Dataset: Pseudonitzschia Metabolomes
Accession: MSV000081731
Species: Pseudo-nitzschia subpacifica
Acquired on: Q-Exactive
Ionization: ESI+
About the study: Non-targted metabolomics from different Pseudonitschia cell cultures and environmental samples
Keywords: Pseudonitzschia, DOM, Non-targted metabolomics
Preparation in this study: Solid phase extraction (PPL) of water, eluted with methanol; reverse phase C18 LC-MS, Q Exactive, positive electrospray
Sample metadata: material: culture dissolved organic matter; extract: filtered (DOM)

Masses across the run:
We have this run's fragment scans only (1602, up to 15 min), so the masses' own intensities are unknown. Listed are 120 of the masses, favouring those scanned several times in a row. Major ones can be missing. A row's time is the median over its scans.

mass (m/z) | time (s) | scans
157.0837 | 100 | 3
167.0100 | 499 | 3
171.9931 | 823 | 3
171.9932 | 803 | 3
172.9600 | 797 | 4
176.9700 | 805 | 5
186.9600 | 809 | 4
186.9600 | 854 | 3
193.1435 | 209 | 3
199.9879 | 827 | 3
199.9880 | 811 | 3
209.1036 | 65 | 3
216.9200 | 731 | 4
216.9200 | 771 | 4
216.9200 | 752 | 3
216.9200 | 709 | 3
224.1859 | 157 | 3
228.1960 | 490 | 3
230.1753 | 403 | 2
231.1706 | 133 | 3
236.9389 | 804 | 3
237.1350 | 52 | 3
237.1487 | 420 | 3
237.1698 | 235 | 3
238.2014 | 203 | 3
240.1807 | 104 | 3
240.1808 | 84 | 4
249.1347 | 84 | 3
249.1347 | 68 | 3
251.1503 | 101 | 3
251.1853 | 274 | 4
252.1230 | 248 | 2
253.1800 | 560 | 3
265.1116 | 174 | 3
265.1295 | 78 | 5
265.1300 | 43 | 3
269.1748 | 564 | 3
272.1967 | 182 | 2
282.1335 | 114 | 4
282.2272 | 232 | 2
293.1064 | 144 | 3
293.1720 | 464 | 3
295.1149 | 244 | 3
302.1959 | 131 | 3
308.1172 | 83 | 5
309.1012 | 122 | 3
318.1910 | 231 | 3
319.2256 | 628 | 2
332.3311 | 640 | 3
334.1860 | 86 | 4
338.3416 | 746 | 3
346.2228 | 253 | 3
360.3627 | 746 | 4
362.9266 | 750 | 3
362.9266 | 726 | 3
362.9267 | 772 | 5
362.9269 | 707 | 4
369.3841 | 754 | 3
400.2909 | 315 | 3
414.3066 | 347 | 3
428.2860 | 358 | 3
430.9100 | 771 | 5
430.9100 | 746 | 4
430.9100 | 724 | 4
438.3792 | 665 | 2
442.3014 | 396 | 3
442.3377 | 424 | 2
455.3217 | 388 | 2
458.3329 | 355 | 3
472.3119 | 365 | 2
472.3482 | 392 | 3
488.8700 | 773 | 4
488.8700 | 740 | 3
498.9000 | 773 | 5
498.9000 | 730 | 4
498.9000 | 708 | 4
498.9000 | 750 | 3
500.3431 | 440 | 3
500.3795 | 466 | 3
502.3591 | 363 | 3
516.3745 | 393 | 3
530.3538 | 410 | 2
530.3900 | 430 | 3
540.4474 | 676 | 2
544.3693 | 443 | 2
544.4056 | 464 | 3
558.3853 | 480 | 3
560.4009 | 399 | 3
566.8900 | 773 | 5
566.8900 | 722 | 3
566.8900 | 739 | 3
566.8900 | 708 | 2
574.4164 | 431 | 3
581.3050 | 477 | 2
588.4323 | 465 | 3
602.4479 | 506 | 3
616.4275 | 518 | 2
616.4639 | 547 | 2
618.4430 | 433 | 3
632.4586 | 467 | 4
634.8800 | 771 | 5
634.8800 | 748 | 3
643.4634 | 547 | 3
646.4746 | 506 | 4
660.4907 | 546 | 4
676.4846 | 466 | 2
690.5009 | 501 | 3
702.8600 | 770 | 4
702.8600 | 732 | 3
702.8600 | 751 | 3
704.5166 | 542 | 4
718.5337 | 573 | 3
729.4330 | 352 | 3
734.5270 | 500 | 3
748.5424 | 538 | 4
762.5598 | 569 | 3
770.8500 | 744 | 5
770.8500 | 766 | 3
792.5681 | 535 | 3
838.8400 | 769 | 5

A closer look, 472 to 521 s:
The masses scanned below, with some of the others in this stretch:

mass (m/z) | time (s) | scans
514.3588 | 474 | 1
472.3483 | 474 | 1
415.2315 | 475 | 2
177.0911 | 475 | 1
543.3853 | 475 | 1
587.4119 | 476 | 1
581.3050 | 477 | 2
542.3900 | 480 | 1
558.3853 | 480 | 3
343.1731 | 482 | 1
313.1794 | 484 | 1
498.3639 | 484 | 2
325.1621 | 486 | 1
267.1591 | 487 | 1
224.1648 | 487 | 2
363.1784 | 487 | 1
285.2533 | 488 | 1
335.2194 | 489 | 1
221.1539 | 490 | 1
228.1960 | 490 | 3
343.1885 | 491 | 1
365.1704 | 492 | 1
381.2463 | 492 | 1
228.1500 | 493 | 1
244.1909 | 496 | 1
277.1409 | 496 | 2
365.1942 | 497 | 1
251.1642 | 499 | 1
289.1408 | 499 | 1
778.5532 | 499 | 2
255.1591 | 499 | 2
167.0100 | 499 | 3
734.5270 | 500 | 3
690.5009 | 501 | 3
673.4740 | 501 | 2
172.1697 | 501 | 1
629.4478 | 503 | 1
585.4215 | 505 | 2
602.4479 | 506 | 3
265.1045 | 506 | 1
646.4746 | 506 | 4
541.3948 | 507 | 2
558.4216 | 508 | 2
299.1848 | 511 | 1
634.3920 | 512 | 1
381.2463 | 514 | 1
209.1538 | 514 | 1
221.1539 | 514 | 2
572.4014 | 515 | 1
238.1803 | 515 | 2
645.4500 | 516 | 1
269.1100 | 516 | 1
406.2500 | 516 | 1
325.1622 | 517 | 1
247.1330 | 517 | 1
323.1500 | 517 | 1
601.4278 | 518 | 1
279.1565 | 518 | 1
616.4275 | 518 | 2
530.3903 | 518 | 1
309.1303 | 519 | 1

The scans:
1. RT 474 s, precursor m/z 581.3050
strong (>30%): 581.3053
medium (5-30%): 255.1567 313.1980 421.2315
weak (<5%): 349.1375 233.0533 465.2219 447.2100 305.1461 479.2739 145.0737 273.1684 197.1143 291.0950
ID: Ion formula probably C27H46N2NaO10+.
Peak assignments: 581.3053 = C27H46N2NaO10+ precursor | 465.2219 = C21H34N2NaO8+ | 447.2100 = C21H32N2NaO7+ | 421.2315 = C20H34N2NaO6+ | 349.1375 = C15H22N2NaO6+ | 291.0950 = C12H16N2NaO5+ | 273.1684 = C12H26NaO5+ | 255.1567 = C12H24NaO4+ | 233.0533 = C9H10N2NaO4+ | 145.0737 = C7H10N2Na+

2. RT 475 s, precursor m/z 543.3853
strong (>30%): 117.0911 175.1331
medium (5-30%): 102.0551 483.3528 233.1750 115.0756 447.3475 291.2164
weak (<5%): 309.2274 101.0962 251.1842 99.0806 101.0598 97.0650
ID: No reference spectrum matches. Formula candidates: C25H55N2O10+, score 0.10. Small ions: 117.0911 C6H13O2+, 115.0756 C6H11O2+, 102.0551 C4H8NO2+.

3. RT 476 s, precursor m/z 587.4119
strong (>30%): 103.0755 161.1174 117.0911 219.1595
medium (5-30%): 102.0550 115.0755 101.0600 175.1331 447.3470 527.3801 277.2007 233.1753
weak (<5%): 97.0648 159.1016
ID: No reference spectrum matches. No formula scored well. Small ions: 161.1174 C8H17O3+, 117.0911 C6H13O2+, 115.0755 C6H11O2+, 103.0755 C5H11O2+, 102.0550 C4H8NO2+, 101.0600 C5H9O2+.

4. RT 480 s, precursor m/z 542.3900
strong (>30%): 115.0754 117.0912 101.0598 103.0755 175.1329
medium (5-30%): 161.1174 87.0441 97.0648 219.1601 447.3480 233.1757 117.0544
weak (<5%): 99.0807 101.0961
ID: Ion formula probably C26H56NO10+.
Peak assignments: 233.1757 = C12H25O4+ | 219.1601 = C11H23O4+ | 175.1329 = C9H19O3+ | 161.1174 = C8H17O3+ | 117.0912 = C6H13O2+ | 117.0544 = C5H9O3+ | 115.0754 = C6H11O2+ | 103.0755 = C5H11O2+ | 101.0598 = C5H9O2+ | 99.0807 = C6H11O+ | 97.0648 = C6H9O+ | 87.0441 = C4H7O2+

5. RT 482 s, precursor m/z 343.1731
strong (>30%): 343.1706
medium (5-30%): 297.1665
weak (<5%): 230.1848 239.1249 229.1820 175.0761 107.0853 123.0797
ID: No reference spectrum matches. Formula candidates: C15H28NaO7+, score 0.69; C21H27O2S+, score 0.21. If right, neutral C15H28O7, [M+Na]+. Under C15H28NaO7+: fragment formulas: 297.1665 C14H26NaO5+, 239.1249 C11H20NaO4+, 175.0761 C11H11O2+, 107.0853 C8H11+.

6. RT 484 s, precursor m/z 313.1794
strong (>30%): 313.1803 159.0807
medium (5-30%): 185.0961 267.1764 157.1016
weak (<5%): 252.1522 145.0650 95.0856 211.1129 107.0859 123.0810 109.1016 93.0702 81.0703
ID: Ion C20H25O3+, likely [M+H]+ of C20H24O3; structure open. Class: Prenol lipids.
Peak assignments: 313.1803 = C20H25O3+ precursor | 211.1129 = C15H15O+ | 185.0961 = C13H13O+ | 159.0807 = C11H11O+ | 157.1016 = C12H13+ | 145.0650 = C10H9O+ | 123.0810 = C8H11O+ | 107.0859 = C8H11+ | 95.0856 = C7H11+
Chance of each structure: 0.09 C=C(C)c1ccc2c(c1)C(=O)CC1C(C)(C(=O)O)CCCC21C as [M+H]+ (in silico) | 0.08 15-Hydroxy-7-oxodehydroabietic acid, CC(C)(O)c1ccc2c(c1)C(=O)CC1C(C)(C(=O)O)CCCC21C as [M+H-H2O]+ | 0.83 something else

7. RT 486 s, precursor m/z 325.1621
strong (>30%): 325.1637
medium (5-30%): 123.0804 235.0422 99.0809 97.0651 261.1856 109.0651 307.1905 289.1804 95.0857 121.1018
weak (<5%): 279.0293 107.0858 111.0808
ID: Ion C15H26NaO6+, likely [M+Na]+ of C15H26O6; structure open.
Peak assignments: 325.1637 = C15H26NaO6+ precursor | 123.0804 = C8H11O+ | 121.1018 = C9H13+ | 111.0808 = C7H11O+ | 109.0651 = C7H9O+ | 107.0858 = C8H11+ | 99.0809 = C6H11O+ | 97.0651 = C6H9O+ | 95.0857 = C7H11+

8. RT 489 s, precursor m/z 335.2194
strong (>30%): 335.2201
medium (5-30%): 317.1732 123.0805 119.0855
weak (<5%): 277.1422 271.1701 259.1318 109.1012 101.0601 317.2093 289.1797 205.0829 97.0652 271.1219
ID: Ion formula probably C18H32NaO4+.
Peak assignments: 335.2201 = C18H32NaO4+ precursor | 317.2093 = C18H30NaO3+ | 277.1422 = C14H22NaO4+ | 205.0829 = C10H14NaO3+ | 123.0805 = C8H11O+ | 119.0855 = C9H11+ | 109.1012 = C8H13+ | 101.0601 = C5H9O2+ | 97.0652 = C6H9O+

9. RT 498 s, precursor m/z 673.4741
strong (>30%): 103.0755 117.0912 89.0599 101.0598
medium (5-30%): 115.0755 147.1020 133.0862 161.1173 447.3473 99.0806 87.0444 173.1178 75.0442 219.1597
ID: Ion formula probably C33H69O13+.
Peak assignments: 219.1597 = C11H23O4+ | 173.1178 = C9H17O3+ | 161.1173 = C8H17O3+ | 147.1020 = C7H15O3+ | 133.0862 = C6H13O3+ | 117.0912 = C6H13O2+ | 115.0755 = C6H11O2+ | 103.0755 = C5H11O2+ | 101.0598 = C5H9O2+ | 99.0806 = C6H11O+ | 89.0599 = C4H9O2+ | 87.0444 = C4H7O2+ | 75.0442 = C3H7O2+

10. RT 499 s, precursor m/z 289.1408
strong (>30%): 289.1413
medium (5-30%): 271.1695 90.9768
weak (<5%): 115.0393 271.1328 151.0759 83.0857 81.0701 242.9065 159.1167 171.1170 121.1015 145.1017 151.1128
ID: Ion C15H22NaO4+, likely [M+Na]+ of C15H22O4; structure open. This scan alone may not settle the call.
Peak assignments: 289.1413 = C15H22NaO4+ precursor | 171.1170 = C13H15+ | 159.1167 = C12H15+ | 151.1128 = C10H15O+ | 151.0759 = C9H11O2+ | 145.1017 = C11H13+ | 121.1015 = C9H13+ | 115.0393 = C5H7O3+ | 83.0857 = C6H11+ | 81.0701 = C6H9+

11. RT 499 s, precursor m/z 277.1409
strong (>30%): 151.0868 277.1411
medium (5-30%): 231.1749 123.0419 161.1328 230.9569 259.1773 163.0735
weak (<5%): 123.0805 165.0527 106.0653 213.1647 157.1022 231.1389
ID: Ion formula probably C14H22NaO4+. This scan alone may not settle the call.

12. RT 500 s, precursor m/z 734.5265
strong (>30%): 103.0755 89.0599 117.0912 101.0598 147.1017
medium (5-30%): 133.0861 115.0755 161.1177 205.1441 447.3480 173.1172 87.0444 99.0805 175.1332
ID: Ion formula probably C35H76NO14+.
Peak assignments: 205.1441 = C10H21O4+ | 175.1332 = C9H19O3+ | 173.1172 = C9H17O3+ | 161.1177 = C8H17O3+ | 147.1017 = C7H15O3+ | 133.0861 = C6H13O3+ | 117.0912 = C6H13O2+ | 115.0755 = C6H11O2+ | 103.0755 = C5H11O2+ | 101.0598 = C5H9O2+ | 99.0805 = C6H11O+ | 89.0599 = C4H9O2+ | 87.0444 = C4H7O2+

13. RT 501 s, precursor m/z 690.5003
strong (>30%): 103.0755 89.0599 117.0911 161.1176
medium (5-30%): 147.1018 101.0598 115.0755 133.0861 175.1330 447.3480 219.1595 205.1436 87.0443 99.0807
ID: Ion C33H72NO13+, likely [M+NH4]+ of C33H68O13; structure open.
Peak assignments: 219.1595 = C11H23O4+ | 205.1436 = C10H21O4+ | 175.1330 = C9H19O3+ | 161.1176 = C8H17O3+ | 147.1018 = C7H15O3+ | 133.0861 = C6H13O3+ | 117.0911 = C6H13O2+ | 115.0755 = C6H11O2+ | 103.0755 = C5H11O2+ | 101.0598 = C5H9O2+ | 99.0807 = C6H11O+ | 89.0599 = C4H9O2+ | 87.0443 = C4H7O2+

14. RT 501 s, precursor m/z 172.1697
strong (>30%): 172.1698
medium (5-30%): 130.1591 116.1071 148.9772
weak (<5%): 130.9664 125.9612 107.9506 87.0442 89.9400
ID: [M+H]+ of C10H21NO; best candidate, uncertain: N,N-Dibutylacetamide, CCCCN(CCCC)C(C)=O.
Peak assignments: 172.1698 = C10H22NO+ precursor | 130.1591 = C8H20N+ | 116.1071 = C6H14NO+
Chance of each structure for C10H21NO [M+H]+: 0.65 N,N-Dibutylacetamide, CCCCN(CCCC)C(C)=O | 0.35 something else

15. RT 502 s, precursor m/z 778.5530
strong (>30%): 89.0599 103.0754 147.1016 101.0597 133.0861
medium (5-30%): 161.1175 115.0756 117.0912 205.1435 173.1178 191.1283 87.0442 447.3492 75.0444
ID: Ion C37H80NO15+, likely [M+NH4]+ of C37H76O15; structure open. This scan alone may not settle the call.
Peak assignments: 205.1435 = C10H21O4+ | 191.1283 = C9H19O4+ | 173.1178 = C9H17O3+ | 161.1175 = C8H17O3+ | 147.1016 = C7H15O3+ | 133.0861 = C6H13O3+ | 117.0912 = C6H13O2+ | 115.0756 = C6H11O2+ | 103.0754 = C5H11O2+ | 101.0597 = C5H9O2+ | 89.0599 = C4H9O2+ | 87.0442 = C4H7O2+ | 75.0444 = C3H7O2+
Chance of each structure for C37H76O15 [M+NH4]+: 0.24 CCCCCCCCCOCCOCCOCCOCCOCCOCCOCCOCCOCCOCCOCCOCCOCCOCCO | 0.76 something else

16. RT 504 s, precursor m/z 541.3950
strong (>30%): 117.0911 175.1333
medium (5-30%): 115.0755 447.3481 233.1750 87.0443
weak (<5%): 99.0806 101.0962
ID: [M+H]+ of C27H56O10; best candidate, uncertain: PPG (9), CC(O)COC(C)COC(C)COC(C)COC(C)COC(C)COC(C)COC(C)COC(C)CO.
Peak assignments: 233.1750 = C12H25O4+ | 175.1333 = C9H19O3+ | 117.0911 = C6H13O2+ | 115.0755 = C6H11O2+ | 99.0806 = C6H11O+ | 87.0443 = C4H7O2+
Chance of each structure for C27H56O10 [M+H]+: 0.67 PPG (9), CC(O)COC(C)COC(C)COC(C)COC(C)COC(C)COC(C)COC(C)COC(C)CO | 0.33 something else

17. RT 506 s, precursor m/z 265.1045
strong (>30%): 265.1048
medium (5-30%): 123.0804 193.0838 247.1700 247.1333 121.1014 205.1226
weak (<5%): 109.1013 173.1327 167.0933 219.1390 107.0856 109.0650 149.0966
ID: Ion C12H18NaO5+, likely [M+Na]+ of C12H18O5; structure open.
Peak assignments: 265.1048 = C12H18NaO5+ precursor | 193.0838 = C9H14NaO3+ | 149.0966 = C10H13O+ | 123.0804 = C8H11O+ | 121.1014 = C9H13+ | 109.1013 = C8H13+ | 109.0650 = C7H9O+ | 107.0856 = C8H11+

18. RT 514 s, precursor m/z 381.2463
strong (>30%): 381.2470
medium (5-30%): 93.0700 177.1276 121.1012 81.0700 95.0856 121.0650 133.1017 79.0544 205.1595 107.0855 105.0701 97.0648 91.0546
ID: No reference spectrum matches. Formula candidates: C22H37O3S+, score 0.55. Under C22H37O3S+: fragment formulas: 205.1595 C14H21O+, 177.1276 C12H17O+, 133.1017 C10H13+, 121.1012 C9H13+, 121.0650 C8H9O+, 107.0855 C8H11+, 105.0701 C8H9+, 97.0648 C6H9O+, 95.0856 C7H11+, 93.0700 C7H9+, 91.0546 C7H7+, 81.0700 C6H9+, 79.0544 C6H7+.

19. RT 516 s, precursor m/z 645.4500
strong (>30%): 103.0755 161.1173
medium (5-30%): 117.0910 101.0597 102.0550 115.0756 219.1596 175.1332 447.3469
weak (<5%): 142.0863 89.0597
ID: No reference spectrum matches. No formula scored well. Small ions: 161.1173 C8H17O3+, 117.0910 C6H13O2+, 115.0756 C6H11O2+, 103.0755 C5H11O2+, 102.0550 C4H8NO2+, 101.0597 C5H9O2+.

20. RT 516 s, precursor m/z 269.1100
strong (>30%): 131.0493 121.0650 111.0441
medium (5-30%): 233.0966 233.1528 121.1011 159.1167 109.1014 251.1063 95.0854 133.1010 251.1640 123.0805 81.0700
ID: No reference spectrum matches. No formula scored well. Small ions: 111.0441 C6H7O2+, 81.0700 C6H9+.

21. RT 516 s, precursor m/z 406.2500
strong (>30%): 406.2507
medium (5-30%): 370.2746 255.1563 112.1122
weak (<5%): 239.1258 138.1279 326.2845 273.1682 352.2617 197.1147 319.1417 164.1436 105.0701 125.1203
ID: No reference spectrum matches. No formula scored well. Precursor loses HCl to 370.2746, HPO3 to 326.2845. Small ions: 138.1279 C9H16N+, 112.1122 C7H14N+.

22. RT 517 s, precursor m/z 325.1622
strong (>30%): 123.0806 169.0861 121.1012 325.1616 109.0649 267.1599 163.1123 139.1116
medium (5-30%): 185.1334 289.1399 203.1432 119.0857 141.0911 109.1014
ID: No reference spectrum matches. Formula candidates: C15H26NaO6+, score 0.10. Small ions: 163.1123 C11H15O+, 141.0911 C8H13O2+, 139.1116 C9H15O+, 123.0806 C8H11O+, 121.1012 C9H13+, 119.0857 C9H11+, 109.1014 C8H13+, 109.0649 C7H9O+.

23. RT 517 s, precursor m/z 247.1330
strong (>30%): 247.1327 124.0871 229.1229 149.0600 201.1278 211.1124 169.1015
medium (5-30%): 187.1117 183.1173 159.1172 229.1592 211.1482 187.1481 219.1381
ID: The ion is C15H19O3+.
Peak assignments: 247.1327 = C15H19O3+ precursor | 229.1229 = C15H17O2+ | 219.1381 = C14H19O2+ | 211.1124 = C15H15O+ | 201.1278 = C14H17O+ | 187.1117 = C13H15O+ | 183.1173 = C14H15+ | 169.1015 = C13H13+ | 159.1172 = C12H15+ | 149.0600 = C9H9O2+

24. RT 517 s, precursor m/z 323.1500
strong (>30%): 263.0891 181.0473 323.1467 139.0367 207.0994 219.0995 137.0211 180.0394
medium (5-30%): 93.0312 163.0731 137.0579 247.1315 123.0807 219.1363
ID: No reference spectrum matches. No formula scored well. Small ions: 123.0807 C8H11O+.

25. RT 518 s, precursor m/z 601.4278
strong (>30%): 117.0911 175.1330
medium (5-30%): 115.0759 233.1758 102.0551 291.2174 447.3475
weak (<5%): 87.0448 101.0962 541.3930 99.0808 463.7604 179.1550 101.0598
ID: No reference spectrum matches. Formula candidates: C28H61N2O11+, score 0.09. Small ions: 117.0911 C6H13O2+, 115.0759 C6H11O2+, 102.0551 C4H8NO2+.

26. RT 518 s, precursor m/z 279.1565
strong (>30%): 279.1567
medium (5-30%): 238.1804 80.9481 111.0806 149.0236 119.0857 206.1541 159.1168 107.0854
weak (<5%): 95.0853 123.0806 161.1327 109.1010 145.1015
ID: Ion formula probably C14H24NaO4+. This spectrum alone may not be enough to confirm it.
Peak assignments: 279.1567 = C14H24NaO4+ precursor | 161.1327 = C12H17+ | 159.1168 = C12H15+ | 145.1015 = C11H13+ | 123.0806 = C8H11O+ | 119.0857 = C9H11+ | 111.0806 = C7H11O+ | 109.1010 = C8H13+ | 107.0854 = C8H11+ | 95.0853 = C7H11+

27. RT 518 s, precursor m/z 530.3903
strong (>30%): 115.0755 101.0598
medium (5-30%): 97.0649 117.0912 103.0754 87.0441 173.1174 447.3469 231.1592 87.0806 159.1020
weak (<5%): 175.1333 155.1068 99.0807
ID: Ion C25H56NO10+, likely [M+NH4]+ of C25H52O10; structure open.
Peak assignments: 231.1592 = C12H23O4+ | 175.1333 = C9H19O3+ | 173.1174 = C9H17O3+ | 159.1020 = C8H15O3+ | 155.1068 = C9H15O2+ | 117.0912 = C6H13O2+ | 115.0755 = C6H11O2+ | 103.0754 = C5H11O2+ | 101.0598 = C5H9O2+ | 99.0807 = C6H11O+ | 97.0649 = C6H9O+ | 87.0806 = C5H11O+ | 87.0441 = C4H7O2+

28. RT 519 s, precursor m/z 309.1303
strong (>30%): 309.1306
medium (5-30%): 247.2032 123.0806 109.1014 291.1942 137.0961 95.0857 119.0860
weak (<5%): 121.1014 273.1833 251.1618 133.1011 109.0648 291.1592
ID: Ion formula probably C14H22NaO6+. This spectrum alone may not be enough to confirm it.
Peak assignments: 309.1306 = C14H22NaO6+ precursor | 137.0961 = C9H13O+ | 133.1011 = C10H13+ | 123.0806 = C8H11O+ | 121.1014 = C9H13+ | 119.0860 = C9H11+ | 109.1014 = C8H13+ | 109.0648 = C7H9O+ | 95.0857 = C7H11+

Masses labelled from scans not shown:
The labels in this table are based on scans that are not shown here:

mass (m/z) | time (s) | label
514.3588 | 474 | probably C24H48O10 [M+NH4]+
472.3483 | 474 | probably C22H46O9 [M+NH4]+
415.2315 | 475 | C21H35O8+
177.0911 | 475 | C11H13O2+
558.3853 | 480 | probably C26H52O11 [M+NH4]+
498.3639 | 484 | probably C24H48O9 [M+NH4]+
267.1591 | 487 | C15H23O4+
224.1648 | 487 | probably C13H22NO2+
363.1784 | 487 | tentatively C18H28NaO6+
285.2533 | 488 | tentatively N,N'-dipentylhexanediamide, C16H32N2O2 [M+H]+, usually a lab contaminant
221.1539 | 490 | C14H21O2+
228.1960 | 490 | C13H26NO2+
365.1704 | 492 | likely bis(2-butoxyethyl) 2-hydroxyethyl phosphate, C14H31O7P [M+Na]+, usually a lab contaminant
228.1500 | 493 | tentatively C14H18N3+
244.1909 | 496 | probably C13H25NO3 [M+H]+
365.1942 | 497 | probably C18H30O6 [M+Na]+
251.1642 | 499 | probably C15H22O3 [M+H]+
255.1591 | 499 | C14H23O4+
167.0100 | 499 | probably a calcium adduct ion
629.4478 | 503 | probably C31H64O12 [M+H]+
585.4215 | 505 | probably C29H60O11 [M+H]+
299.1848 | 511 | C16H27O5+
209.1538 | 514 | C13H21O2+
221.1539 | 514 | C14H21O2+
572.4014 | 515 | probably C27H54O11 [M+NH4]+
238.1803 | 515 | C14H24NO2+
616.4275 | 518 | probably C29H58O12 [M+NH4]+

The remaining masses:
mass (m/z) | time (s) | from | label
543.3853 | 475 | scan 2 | unknown
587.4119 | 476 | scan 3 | unknown
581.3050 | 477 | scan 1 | tentatively C27H46N2NaO10+
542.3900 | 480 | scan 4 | tentatively C26H56NO10+
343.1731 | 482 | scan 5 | unknown
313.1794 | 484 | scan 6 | probably C20H24O3 [M+H]+
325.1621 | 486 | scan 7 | probably C15H26O6 [M+Na]+
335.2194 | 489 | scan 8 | tentatively C18H32NaO4+
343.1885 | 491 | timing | probably [M+H]+ of the molecule that gives 365.1704 (likely bis(2-butoxyethyl) 2-hydroxyethyl phosphate), usually a lab contaminant
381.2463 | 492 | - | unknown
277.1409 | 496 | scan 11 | tentatively C14H22NaO4+
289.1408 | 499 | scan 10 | probably C15H22O4 [M+Na]+
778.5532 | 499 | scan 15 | probably C37H76O15 [M+NH4]+
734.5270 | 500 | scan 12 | tentatively C35H76NO14+
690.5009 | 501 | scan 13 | probably C33H68O13 [M+NH4]+
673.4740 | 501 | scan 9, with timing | probably [M+H]+ of the molecule that gives 690.5009 (C33H68O13)
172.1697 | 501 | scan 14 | tentatively N,N-Dibutylacetamide, C10H21NO [M+H]+, usually a lab contaminant
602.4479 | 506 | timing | probably [M+NH4]+ of the molecule that gives 585.4215 (C29H60O11)
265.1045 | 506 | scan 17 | probably C12H18O5 [M+Na]+
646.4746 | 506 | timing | probably [M+NH4]+ of the molecule that gives 629.4478 (C31H64O12)
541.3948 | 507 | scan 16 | tentatively PPG (9), C27H56O10 [M+H]+, usually a lab contaminant
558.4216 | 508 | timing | probably [M+NH4]+ of the molecule that gives 541.3948 (tentatively PPG (9)), usually a lab contaminant
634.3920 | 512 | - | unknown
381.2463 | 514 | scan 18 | unknown
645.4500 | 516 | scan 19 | unknown
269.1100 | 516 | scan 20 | unknown
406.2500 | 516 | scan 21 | unknown
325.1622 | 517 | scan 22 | unknown
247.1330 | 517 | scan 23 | C15H19O3+
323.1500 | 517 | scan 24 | unknown
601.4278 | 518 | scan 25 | unknown
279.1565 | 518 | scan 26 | tentatively C14H24NaO4+
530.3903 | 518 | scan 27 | probably C25H52O10 [M+NH4]+
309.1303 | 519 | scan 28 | tentatively C14H22NaO6+

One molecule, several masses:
- At 492 s, 2 masses probably come from one molecule, likely bis(2-butoxyethyl) 2-hydroxyethyl phosphate (C14H31O7P), usually a lab contaminant: 365.1704 [M+Na]+ and 343.1885 [M+H]+.
- At 501 s, 2 masses probably come from one molecule, C33H68O13: 690.5009 [M+NH4]+ and 673.4740 [M+H]+.
- At 503 s, 2 masses probably come from one molecule, C31H64O12: 629.4478 [M+H]+ and 646.4746 [M+NH4]+.
- At 505 s, 2 masses probably come from one molecule, C29H60O11: 585.4215 [M+H]+ and 602.4479 [M+NH4]+.
- At 507 s, 2 masses probably come from one molecule, tentatively PPG (9) (C27H56O10), usually a lab contaminant: 541.3948 [M+H]+ and 558.4216 [M+NH4]+.